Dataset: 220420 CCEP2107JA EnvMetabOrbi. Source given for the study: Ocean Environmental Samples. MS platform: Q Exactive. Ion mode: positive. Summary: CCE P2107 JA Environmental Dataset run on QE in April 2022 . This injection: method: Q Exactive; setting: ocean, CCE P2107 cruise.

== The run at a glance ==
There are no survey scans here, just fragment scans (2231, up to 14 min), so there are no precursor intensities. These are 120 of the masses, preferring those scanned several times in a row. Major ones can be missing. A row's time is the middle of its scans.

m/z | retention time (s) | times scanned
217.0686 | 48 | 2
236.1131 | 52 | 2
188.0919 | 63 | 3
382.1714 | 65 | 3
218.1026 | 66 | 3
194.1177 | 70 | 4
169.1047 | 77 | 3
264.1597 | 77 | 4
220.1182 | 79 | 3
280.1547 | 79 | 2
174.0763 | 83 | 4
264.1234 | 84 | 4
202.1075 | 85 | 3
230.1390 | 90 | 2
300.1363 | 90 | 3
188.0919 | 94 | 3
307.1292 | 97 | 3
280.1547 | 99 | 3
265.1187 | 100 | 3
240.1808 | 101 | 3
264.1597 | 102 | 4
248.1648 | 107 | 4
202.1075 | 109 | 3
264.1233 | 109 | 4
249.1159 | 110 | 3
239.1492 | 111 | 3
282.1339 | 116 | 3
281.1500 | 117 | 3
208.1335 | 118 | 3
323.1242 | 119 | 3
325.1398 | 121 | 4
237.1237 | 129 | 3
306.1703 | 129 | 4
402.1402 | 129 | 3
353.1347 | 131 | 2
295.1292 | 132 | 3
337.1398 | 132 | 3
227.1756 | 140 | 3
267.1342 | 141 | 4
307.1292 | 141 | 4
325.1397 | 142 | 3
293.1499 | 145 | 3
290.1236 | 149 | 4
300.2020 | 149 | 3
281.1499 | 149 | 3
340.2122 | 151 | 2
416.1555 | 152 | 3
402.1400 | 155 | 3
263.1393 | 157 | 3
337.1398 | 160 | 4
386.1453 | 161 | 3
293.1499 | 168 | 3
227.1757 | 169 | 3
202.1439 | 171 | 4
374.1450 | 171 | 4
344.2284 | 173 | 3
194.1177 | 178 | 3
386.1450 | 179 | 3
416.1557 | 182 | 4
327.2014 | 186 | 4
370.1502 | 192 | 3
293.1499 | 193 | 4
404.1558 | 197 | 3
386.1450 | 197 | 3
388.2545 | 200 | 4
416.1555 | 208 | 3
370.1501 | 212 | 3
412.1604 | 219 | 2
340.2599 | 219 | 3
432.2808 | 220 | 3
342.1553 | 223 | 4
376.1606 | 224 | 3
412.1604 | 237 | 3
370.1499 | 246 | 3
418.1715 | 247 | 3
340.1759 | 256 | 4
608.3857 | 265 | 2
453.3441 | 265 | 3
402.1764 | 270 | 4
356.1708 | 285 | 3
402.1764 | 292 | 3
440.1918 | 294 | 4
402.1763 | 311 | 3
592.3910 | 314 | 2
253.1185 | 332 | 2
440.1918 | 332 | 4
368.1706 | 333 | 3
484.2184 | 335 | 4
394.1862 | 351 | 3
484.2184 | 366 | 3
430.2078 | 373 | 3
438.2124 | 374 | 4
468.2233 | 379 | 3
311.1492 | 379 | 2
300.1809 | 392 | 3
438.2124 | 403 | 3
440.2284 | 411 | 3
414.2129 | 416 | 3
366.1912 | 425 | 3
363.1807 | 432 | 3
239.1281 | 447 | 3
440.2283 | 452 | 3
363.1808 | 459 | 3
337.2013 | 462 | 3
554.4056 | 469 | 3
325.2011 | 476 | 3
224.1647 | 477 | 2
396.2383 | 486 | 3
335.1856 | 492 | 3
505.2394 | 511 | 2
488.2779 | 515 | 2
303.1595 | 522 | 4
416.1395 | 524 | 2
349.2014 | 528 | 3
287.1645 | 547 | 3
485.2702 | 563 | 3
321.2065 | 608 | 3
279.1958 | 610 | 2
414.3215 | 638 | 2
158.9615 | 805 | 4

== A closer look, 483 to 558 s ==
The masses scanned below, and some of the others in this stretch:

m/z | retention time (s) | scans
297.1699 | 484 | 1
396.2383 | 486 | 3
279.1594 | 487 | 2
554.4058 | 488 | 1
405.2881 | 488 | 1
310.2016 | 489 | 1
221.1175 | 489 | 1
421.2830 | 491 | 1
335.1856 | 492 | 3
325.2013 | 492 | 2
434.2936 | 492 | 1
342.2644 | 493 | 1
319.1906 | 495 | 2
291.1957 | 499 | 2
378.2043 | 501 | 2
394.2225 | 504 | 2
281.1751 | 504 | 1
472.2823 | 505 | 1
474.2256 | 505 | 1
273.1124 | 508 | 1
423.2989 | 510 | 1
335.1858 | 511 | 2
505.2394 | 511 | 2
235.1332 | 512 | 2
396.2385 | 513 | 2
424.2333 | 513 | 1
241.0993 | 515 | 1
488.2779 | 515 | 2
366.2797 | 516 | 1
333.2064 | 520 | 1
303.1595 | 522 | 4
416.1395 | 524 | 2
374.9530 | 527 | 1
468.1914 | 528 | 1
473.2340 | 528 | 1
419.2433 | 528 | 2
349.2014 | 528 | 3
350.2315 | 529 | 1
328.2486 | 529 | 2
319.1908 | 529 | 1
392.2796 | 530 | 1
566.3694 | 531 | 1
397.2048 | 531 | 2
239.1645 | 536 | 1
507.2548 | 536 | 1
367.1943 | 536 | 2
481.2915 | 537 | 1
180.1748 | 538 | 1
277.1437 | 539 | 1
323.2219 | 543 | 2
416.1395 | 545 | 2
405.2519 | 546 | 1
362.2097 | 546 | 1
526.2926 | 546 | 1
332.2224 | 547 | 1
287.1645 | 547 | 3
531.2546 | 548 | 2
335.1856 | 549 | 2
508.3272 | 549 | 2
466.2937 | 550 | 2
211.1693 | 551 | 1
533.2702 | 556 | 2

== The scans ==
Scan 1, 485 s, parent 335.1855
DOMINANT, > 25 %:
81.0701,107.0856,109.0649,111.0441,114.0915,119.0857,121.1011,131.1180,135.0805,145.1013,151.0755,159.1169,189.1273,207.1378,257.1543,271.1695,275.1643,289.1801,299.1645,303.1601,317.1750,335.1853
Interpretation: Ion formula C19H27O5+; adduct and structure open.
Annotated peaks:
- 81.0701: C6H9+
- 107.0856: C8H11+
- 109.0649: C7H9O+
- 111.0441: C6H7O2+
- 119.0857: C9H11+
- 135.0805: C9H11O+
- 151.0755: C9H11O2+
- 159.1169: C12H15+
- 189.1273: C13H17O+
- 207.1378: C13H19O2+
- 257.1543: C17H21O2+ (loss of C2H6O3)
- 271.1695: C18H23O2+ (loss of CH2O2 + H2O)
- 275.1643: C17H23O3+ (loss of C2H4O2)
- 289.1801: C18H25O3+ (loss of CH2O2)
- 299.1645: C19H23O3+ (loss of 2 H2O)
- 303.1601: C18H23O4+ (loss of CH4O)
- 317.1750: C19H25O4+ (loss of H2O)
- 335.1853: C19H27O5+ (precursor)

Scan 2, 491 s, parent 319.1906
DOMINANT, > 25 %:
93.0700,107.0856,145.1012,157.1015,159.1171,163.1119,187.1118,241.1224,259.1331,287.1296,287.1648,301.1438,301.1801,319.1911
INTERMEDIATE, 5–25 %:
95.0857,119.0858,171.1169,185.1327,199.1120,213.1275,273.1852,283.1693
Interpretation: Ion formula C19H27O4+; adduct and structure open.
Annotated peaks:
- 93.0700: C7H9+
- 95.0857: C7H11+
- 107.0856: C8H11+
- 119.0858: C9H11+
- 157.1015: C12H13+
- 159.1171: C12H15+
- 163.1119: C11H15O+
- 171.1169: C13H15+
- 185.1327: C14H17+
- 187.1118: C13H15O+
- 199.1120: C14H15O+
- 213.1275: C15H17O+
- 241.1224: C16H17O2+
- 259.1331: C16H19O3+ (loss of C3H8O)
- 273.1852: C18H25O2+ (loss of CH2O2)
- 283.1693: C19H23O2+ (loss of 2 H2O)
- 287.1648: C18H23O3+ (loss of CH4O)
- 301.1801: C19H25O3+ (loss of H2O)
- 319.1911: C19H27O4+ (precursor)

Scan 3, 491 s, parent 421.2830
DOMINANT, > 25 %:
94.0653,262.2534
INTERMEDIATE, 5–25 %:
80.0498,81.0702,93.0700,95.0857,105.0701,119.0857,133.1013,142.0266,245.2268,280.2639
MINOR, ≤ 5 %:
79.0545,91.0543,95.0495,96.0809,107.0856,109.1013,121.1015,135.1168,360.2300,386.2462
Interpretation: Ion C20H42N2O5P+, likely [M+H]+ of C20H41N2O5P; structure open. Class: Organic phosphoric acids and derivatives.
Annotated peaks:
- 79.0545: C6H7+
- 80.0498: C5H6N+
- 81.0702: C6H9+
- 91.0543: C7H7+
- 93.0700: C7H9+
- 94.0653: C6H8N+
- 95.0857: C7H11+
- 96.0809: C6H10N+
- 105.0701: C8H9+
- 107.0856: C8H11+
- 119.0857: C9H11+
- 142.0266: C2H9NO4P+
- 245.2268: C18H29+
- 262.2534: C18H32N+
- 280.2639: C18H34NO+
- 360.2300: C18H35NO4P+ (loss of C2H7NO)
Candidates for C20H41N2O5P [M+H]+, with the chance of each:
- CCCCCCCCCC=CCCC=CC(O)C(N)COP(=O)(O)OCCN (in silico), p=0.16
- not listed, p=0.84

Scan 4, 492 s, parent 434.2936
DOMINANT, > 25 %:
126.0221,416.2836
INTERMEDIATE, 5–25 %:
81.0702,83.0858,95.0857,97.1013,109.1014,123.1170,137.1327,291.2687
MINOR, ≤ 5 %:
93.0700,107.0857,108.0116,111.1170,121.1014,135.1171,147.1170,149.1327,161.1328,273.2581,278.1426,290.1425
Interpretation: A weak lead: FA 20:1;O amide of taurine, C22H43NO5S, [M+H]+.
Annotated peaks:
- 81.0702: C6H9+
- 83.0858: C6H11+
- 95.0857: C7H11+
- 97.1013: C7H13+
- 107.0857: C8H11+
- 109.1014: C8H13+
- 111.1170: C8H15+
- 123.1170: C9H15+
- 126.0221: C2H8NO3S+
- 137.1327: C10H17+
- 273.2581: C20H33+
- 278.1426: C12H24NO4S+
- 291.2687: C20H35O+
- 416.2836: C22H42NO4S+ (loss of H2O)

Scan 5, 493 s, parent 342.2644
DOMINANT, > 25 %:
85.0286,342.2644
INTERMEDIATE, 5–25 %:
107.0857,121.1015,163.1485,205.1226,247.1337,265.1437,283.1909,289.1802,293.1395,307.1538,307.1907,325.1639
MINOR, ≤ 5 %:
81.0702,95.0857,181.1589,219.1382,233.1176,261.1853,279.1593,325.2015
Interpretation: acylcarnitine; CAR 12:1; C19H35NO4; [M+H]+.
Annotated peaks:
- 81.0702: C6H9+
- 85.0286: C4H5O2+
- 95.0857: C7H11+
- 107.0857: C8H11+
- 163.1485: C12H19+
- 283.1909: C16H27O4+ (loss of C3H9N)
- 342.2644: C19H36NO4+ (precursor)

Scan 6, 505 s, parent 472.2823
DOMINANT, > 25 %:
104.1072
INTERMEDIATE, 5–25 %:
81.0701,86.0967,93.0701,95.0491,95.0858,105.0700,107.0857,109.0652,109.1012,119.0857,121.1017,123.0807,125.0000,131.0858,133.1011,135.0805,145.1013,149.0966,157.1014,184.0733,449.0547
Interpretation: Low-mass fragments fit 157.1014 C12H13+, 149.0966 C10H13O+, 135.0805 C9H11O+, 131.0858 C10H11+, 123.0807 C8H11O+, 119.0857 C9H11+, 109.1012 C8H13+, 109.0652 C7H9O+, 107.0857 C8H11+, 105.0700 C8H9+, 104.1072 C5H14NO+, 95.0858 C7H11+, 95.0491 C6H7O+, 93.0701 C7H9+, 86.0967 C5H12N+, 81.0701 C6H9+. Formula candidates: C24H43NO6P+ 0.27.

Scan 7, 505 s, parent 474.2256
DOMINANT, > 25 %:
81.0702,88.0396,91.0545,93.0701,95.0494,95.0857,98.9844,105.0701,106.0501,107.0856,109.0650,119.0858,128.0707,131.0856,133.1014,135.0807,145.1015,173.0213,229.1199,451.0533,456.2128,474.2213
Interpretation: Low-mass fragments fit 135.0807 C9H11O+, 131.0856 C10H11+, 128.0707 C6H10NO2+, 119.0858 C9H11+, 109.0650 C7H9O+, 107.0856 C8H11+, 106.0501 C3H8NO3+, 105.0701 C8H9+, 95.0857 C7H11+, 95.0494 C6H7O+, 93.0701 C7H9+, 91.0545 C7H7+, 88.0396 C3H6NO2+, 81.0702 C6H9+.

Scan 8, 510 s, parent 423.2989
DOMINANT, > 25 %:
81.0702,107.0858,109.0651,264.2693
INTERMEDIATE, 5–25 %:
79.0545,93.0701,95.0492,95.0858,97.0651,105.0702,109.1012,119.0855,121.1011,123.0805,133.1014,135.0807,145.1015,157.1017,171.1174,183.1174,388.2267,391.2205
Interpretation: Tentatively Sphingosyl PE (d18:1), CCCCCCCCCCCCCC=CC(O)C(N)COP(=O)(O)OCCN or a related isomer (C20H43N2O5P, [M+H]+).
Annotated peaks:
- 79.0545: C6H7+
- 81.0702: C6H9+
- 93.0701: C7H9+
- 95.0492: C6H7O+
- 95.0858: C7H11+
- 97.0651: C6H9O+
- 105.0702: C8H9+
- 107.0858: C8H11+
- 109.0651: C7H9O+
- 109.1012: C8H13+
- 119.0855: C9H11+
- 123.0805: C8H11O+
- 135.0807: C9H11O+
- 157.1017: C12H13+
- 171.1174: C13H15+
- 183.1174: C14H15+
- 264.2693: C18H34N+

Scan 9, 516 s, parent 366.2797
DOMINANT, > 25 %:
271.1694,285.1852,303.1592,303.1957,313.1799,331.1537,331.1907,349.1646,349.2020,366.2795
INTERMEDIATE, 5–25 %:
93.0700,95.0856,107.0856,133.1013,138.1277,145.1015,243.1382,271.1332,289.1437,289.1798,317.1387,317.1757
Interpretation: Low-mass fragments fit 138.1277 C9H16N+, 107.0856 C8H11+, 95.0856 C7H11+, 93.0700 C7H9+.

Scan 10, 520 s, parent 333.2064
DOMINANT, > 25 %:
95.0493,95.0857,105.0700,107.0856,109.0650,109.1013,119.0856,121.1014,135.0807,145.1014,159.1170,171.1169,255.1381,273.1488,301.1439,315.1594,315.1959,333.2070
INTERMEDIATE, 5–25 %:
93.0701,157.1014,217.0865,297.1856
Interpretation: Ion formula C20H29O4+; adduct and structure open.
Annotated peaks:
- 93.0701: C7H9+
- 95.0493: C6H7O+
- 95.0857: C7H11+
- 105.0700: C8H9+
- 107.0856: C8H11+
- 109.0650: C7H9O+
- 109.1013: C8H13+
- 119.0856: C9H11+
- 135.0807: C9H11O+
- 157.1014: C12H13+
- 159.1170: C12H15+
- 171.1169: C13H15+
- 217.0865: C13H13O3+
- 255.1381: C17H19O2+
- 273.1488: C17H21O3+ (loss of C3H8O)
- 297.1856: C20H25O2+ (loss of 2 H2O)
- 315.1959: C20H27O3+ (loss of H2O)
- 333.2070: C20H29O4+ (precursor)

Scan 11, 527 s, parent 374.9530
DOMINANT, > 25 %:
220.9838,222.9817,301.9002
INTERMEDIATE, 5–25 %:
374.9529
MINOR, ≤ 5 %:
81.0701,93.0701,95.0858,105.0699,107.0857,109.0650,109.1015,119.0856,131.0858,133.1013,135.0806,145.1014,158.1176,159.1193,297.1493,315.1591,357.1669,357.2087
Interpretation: Formula candidates: C16H9BrClN2O2+ 0.69. If right, neutral C16H8BrClN2O2, [M+H]+.

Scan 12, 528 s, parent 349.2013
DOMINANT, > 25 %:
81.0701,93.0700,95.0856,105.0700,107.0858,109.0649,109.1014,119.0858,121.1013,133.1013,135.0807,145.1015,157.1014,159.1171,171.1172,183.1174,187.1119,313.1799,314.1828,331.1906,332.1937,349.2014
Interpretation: Ion C20H29O5+, likely [M+H]+ of C20H28O5; structure open.
Annotated peaks:
- 81.0701: C6H9+
- 93.0700: C7H9+
- 95.0856: C7H11+
- 105.0700: C8H9+
- 107.0858: C8H11+
- 109.0649: C7H9O+
- 109.1014: C8H13+
- 119.0858: C9H11+
- 135.0807: C9H11O+
- 157.1014: C12H13+
- 159.1171: C12H15+
- 171.1172: C13H15+
- 183.1174: C14H15+
- 187.1119: C13H15O+
- 313.1799: C20H25O3+ (loss of 2 H2O)
- 331.1906: C20H27O4+ (loss of H2O)
- 349.2014: C20H29O5+ (precursor)

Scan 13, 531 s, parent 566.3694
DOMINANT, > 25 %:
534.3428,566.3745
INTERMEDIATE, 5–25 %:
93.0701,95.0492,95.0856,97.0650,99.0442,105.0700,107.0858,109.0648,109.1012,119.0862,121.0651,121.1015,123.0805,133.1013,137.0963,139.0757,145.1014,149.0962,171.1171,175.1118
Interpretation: Precursor loses CH4O to 534.3428. Formula candidates: C31H52NO8+ 0.87. If C31H52NO8+: fragments: 534.3428 C30H48NO7+, 175.1118 C12H15O+, 171.1171 C13H15+, 149.0962 C10H13O+, 139.0757 C8H11O2+, 137.0963 C9H13O+, 123.0805 C8H11O+, 121.0651 C8H9O+, 119.0862 C9H11+, 109.1012 C8H13+, 109.0648 C7H9O+, 107.0858 C8H11+, 105.0700 C8H9+, 99.0442 C5H7O2+, 97.0650 C6H9O+, 95.0856 C7H11+, 95.0492 C6H7O+, 93.0701 C7H9+.

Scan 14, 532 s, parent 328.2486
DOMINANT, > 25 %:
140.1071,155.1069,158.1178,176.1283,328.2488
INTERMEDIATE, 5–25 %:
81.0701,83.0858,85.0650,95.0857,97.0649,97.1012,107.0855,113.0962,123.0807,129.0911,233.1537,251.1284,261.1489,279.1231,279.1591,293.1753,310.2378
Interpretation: [M+H]+ of C18H33NO4; probably CC(C)CC1NC(=O)CCCCCCCC(C)OC(=O)CC1O or a near isomer.
Annotated peaks:
- 81.0701: C6H9+
- 83.0858: C6H11+
- 85.0650: C5H9O+
- 95.0857: C7H11+
- 97.0649: C6H9O+
- 97.1012: C7H13+
- 107.0855: C8H11+
- 113.0962: C7H13O+
- 123.0807: C8H11O+
- 129.0911: C7H13O2+
- 140.1071: C8H14NO+
- 155.1069: C9H15O2+
- 158.1178: C8H16NO2+
- 176.1283: C8H18NO3+
- 233.1537: C15H21O2+
- 310.2378: C18H32NO3+ (loss of H2O)
- 328.2488: C18H34NO4+ (precursor)

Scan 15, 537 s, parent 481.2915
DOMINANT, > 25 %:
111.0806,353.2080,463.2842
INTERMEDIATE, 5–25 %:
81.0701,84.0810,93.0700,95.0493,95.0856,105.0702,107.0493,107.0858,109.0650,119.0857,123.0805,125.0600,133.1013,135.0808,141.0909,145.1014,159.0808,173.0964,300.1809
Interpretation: Ion formula probably C25H41N2O7+.
Annotated peaks:
- 81.0701: C6H9+
- 84.0810: C5H10N+
- 93.0700: C7H9+
- 95.0493: C6H7O+
- 95.0856: C7H11+
- 105.0702: C8H9+
- 107.0493: C7H7O+
- 107.0858: C8H11+
- 109.0650: C7H9O+
- 111.0806: C7H11O+
- 119.0857: C9H11+
- 123.0805: C8H11O+
- 125.0600: C7H9O2+
- 135.0808: C9H11O+
- 141.0909: C8H13O2+
- 159.0808: C11H11O+
- 173.0964: C12H13O+
- 300.1809: C15H26NO5+
- 353.2080: C18H29N2O5+

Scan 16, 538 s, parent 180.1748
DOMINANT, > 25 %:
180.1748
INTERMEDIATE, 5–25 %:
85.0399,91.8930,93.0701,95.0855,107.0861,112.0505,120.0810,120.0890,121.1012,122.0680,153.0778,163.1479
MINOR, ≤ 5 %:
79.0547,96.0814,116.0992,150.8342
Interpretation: Ion formula C12H22N+; adduct and structure open. Possibly formed in the source.

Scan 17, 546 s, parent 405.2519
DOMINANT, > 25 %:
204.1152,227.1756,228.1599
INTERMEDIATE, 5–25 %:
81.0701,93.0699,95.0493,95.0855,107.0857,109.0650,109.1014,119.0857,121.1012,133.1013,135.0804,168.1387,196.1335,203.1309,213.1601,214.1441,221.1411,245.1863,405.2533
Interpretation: Low-mass fragments fit 168.1387 C10H18NO+, 135.0804 C9H11O+, 119.0857 C9H11+, 109.1014 C8H13+, 109.0650 C7H9O+, 107.0857 C8H11+, 95.0855 C7H11+, 95.0493 C6H7O+, 93.0699 C7H9+, 81.0701 C6H9+.

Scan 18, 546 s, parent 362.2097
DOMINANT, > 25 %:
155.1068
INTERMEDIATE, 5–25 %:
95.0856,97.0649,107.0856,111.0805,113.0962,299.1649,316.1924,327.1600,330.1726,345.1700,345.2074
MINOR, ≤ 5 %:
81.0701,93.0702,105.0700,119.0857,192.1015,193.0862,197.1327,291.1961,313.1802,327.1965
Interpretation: Low-mass fragments fit 155.1068 C9H15O2+, 113.0962 C7H13O+, 111.0805 C7H11O+, 107.0856 C8H11+, 97.0649 C6H9O+, 95.0856 C7H11+. Formula candidates: C17H33NO5P+ 0.37.

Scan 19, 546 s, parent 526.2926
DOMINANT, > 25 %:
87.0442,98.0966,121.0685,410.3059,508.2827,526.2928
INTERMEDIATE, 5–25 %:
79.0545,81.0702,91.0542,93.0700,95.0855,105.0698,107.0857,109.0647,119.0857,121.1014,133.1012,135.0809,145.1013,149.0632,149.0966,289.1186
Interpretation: Precursor loses H2O to 508.2827. Low-mass fragments fit 149.0966 C10H13O+, 135.0809 C9H11O+, 119.0857 C9H11+, 109.0647 C7H9O+, 107.0857 C8H11+, 105.0698 C8H9+, 98.0966 C6H12N+, 95.0855 C7H11+, 93.0700 C7H9+, 91.0542 C7H7+, 87.0442 C4H7O2+, 81.0702 C6H9+, 79.0545 C6H7+.

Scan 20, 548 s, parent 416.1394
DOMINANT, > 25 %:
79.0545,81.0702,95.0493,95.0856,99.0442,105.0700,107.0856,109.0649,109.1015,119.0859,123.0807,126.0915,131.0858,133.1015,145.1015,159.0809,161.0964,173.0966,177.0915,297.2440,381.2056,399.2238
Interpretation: Low-mass fragments fit 131.0858 C10H11+, 126.0915 C7H12NO+, 123.0807 C8H11O+, 119.0859 C9H11+, 109.1015 C8H13+, 109.0649 C7H9O+, 107.0856 C8H11+, 105.0700 C8H9+, 99.0442 C5H7O2+, 95.0856 C7H11+, 95.0493 C6H7O+, 81.0702 C6H9+, 79.0545 C6H7+. Formula candidates: C27H18N3O2+ 0.40; C14H26NO13+ 0.19.

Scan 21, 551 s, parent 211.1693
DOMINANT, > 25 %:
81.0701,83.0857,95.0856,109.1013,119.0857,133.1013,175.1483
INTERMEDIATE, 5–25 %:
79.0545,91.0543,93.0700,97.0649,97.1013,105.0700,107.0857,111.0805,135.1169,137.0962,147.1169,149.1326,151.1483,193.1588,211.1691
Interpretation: Probably FA 13:1;O, C13H24O3, as [M+H-H2O]+.
Annotated peaks:
- 79.0545: C6H7+
- 81.0701: C6H9+
- 83.0857: C6H11+
- 91.0543: C7H7+
- 93.0700: C7H9+
- 95.0856: C7H11+
- 97.0649: C6H9O+
- 97.1013: C7H13+
- 105.0700: C8H9+
- 107.0857: C8H11+
- 109.1013: C8H13+
- 111.0805: C7H11O+
- 135.1169: C10H15+ (loss of C3H8O2)
- 137.0962: C9H13O+ (loss of C4H10O)
- 147.1169: C11H15+
- 149.1326: C11H17+ (loss of C2H6O2)
- 151.1483: C11H19+ (loss of C2H4O2)
- 175.1483: C13H19+ (loss of 2 H2O)
- 193.1588: C13H21O+ (loss of H2O)
- 211.1691: C13H23O2+ (precursor)

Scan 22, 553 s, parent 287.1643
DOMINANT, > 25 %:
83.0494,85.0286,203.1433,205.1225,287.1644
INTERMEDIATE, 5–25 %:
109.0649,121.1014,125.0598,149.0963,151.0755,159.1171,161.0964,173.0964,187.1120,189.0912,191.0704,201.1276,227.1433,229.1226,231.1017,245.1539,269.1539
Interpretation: Ion formula C18H23O3+; adduct and structure open.
Annotated peaks:
- 83.0494: C5H7O+
- 85.0286: C4H5O2+
- 109.0649: C7H9O+
- 125.0598: C7H9O2+
- 149.0963: C10H13O+
- 151.0755: C9H11O2+
- 159.1171: C12H15+
- 161.0964: C11H13O+
- 173.0964: C12H13O+
- 187.1120: C13H15O+
- 189.0912: C12H13O2+ (loss of C6H10O)
- 191.0704: C11H11O3+ (loss of C7H12)
- 201.1276: C14H17O+ (loss of C4H6O2)
- 203.1433: C14H19O+ (loss of C4H4O2)
- 205.1225: C13H17O2+ (loss of C5H6O)
- 227.1433: C16H19O+ (loss of C2H4O2)
- 229.1226: C15H17O2+ (loss of C3H6O)
- 231.1017: C14H15O3+ (loss of C4H8)
- 245.1539: C16H21O2+ (loss of C2H2O)
- 269.1539: C18H21O2+ (loss of H2O)
- 287.1644: C18H23O3+ (precursor)

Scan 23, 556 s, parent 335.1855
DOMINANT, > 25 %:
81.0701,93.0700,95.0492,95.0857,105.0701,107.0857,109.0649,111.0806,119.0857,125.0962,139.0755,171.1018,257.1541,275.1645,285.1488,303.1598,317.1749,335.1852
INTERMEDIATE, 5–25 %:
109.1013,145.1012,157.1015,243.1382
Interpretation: Ion formula C19H27O5+; adduct and structure open.
Annotated peaks:
- 81.0701: C6H9+
- 93.0700: C7H9+
- 95.0492: C6H7O+
- 95.0857: C7H11+
- 105.0701: C8H9+
- 107.0857: C8H11+
- 109.0649: C7H9O+
- 109.1013: C8H13+
- 111.0806: C7H11O+
- 119.0857: C9H11+
- 125.0962: C8H13O+
- 139.0755: C8H11O2+
- 157.1015: C12H13+
- 171.1018: C9H15O3+
- 243.1382: C16H19O2+ (loss of C3H8O3)
- 257.1541: C17H21O2+ (loss of C2H6O3)
- 275.1645: C17H23O3+ (loss of C2H4O2)
- 285.1488: C18H21O3+
- 303.1598: C18H23O4+ (loss of CH4O)
- 317.1749: C19H25O4+ (loss of H2O)
- 335.1852: C19H27O5+ (precursor)

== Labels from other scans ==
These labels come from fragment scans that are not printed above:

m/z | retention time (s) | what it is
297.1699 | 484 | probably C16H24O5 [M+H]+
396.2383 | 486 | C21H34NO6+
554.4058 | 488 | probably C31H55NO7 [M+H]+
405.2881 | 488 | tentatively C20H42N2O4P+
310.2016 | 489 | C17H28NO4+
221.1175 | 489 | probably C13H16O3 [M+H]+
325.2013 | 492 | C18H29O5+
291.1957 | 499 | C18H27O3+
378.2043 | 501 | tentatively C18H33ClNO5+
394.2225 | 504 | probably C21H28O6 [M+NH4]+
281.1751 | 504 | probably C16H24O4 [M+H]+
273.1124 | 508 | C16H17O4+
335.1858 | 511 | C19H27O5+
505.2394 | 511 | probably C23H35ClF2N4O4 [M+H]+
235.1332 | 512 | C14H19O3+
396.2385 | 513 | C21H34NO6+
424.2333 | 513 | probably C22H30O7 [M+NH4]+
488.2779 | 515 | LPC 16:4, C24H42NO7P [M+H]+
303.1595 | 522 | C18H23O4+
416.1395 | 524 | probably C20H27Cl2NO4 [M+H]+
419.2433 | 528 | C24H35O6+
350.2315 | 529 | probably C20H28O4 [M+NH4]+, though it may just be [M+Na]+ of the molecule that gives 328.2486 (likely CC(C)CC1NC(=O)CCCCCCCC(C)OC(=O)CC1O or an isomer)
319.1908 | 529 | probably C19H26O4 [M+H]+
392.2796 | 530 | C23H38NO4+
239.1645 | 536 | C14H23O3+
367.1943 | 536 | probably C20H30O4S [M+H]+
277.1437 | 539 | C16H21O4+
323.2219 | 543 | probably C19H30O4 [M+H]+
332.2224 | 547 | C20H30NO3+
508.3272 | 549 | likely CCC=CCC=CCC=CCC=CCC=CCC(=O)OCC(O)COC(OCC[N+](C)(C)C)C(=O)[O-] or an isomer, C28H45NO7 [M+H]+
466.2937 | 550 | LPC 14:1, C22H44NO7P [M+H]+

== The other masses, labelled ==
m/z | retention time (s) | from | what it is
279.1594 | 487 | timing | probably [M+H-H2O]+ of the molecule that gives 297.1699 (C16H24O5)
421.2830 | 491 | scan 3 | probably C20H41N2O5P [M+H]+
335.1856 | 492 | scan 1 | C19H27O5+
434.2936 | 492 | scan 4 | tentatively FA 20:1;O amide of taurine, C22H43NO5S [M+H]+
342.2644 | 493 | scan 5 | CAR 12:1, C19H35NO4 [M+H]+
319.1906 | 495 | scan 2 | C19H27O4+
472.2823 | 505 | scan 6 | unknown
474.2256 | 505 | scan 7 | unknown
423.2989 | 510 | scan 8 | tentatively Sphingosyl PE (d18:1) or an isomer, C20H43N2O5P [M+H]+
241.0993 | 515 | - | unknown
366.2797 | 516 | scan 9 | unknown
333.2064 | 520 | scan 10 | C20H29O4+
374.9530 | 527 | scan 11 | unknown
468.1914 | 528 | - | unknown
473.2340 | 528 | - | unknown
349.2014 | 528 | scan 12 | probably C20H28O5 [M+H]+
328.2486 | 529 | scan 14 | likely CC(C)CC1NC(=O)CCCCCCCC(C)OC(=O)CC1O or an isomer, C18H33NO4 [M+H]+
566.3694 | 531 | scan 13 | unknown
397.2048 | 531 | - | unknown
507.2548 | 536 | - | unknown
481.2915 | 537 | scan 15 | tentatively C25H41N2O7+
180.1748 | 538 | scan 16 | probably C12H22N+
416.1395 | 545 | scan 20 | unknown
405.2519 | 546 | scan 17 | unknown
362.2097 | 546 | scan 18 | unknown
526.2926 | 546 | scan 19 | unknown
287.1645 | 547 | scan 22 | C18H23O3+
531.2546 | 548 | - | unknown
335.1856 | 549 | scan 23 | C19H27O5+
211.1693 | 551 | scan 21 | likely FA 13:1;O, C13H24O3 [M+H-H2O]+
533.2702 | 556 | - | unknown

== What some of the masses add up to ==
- At 484 s, 2 masses probably come from one molecule, C16H24O5: 297.1699 [M+H]+ and 279.1594 [M+H-H2O]+.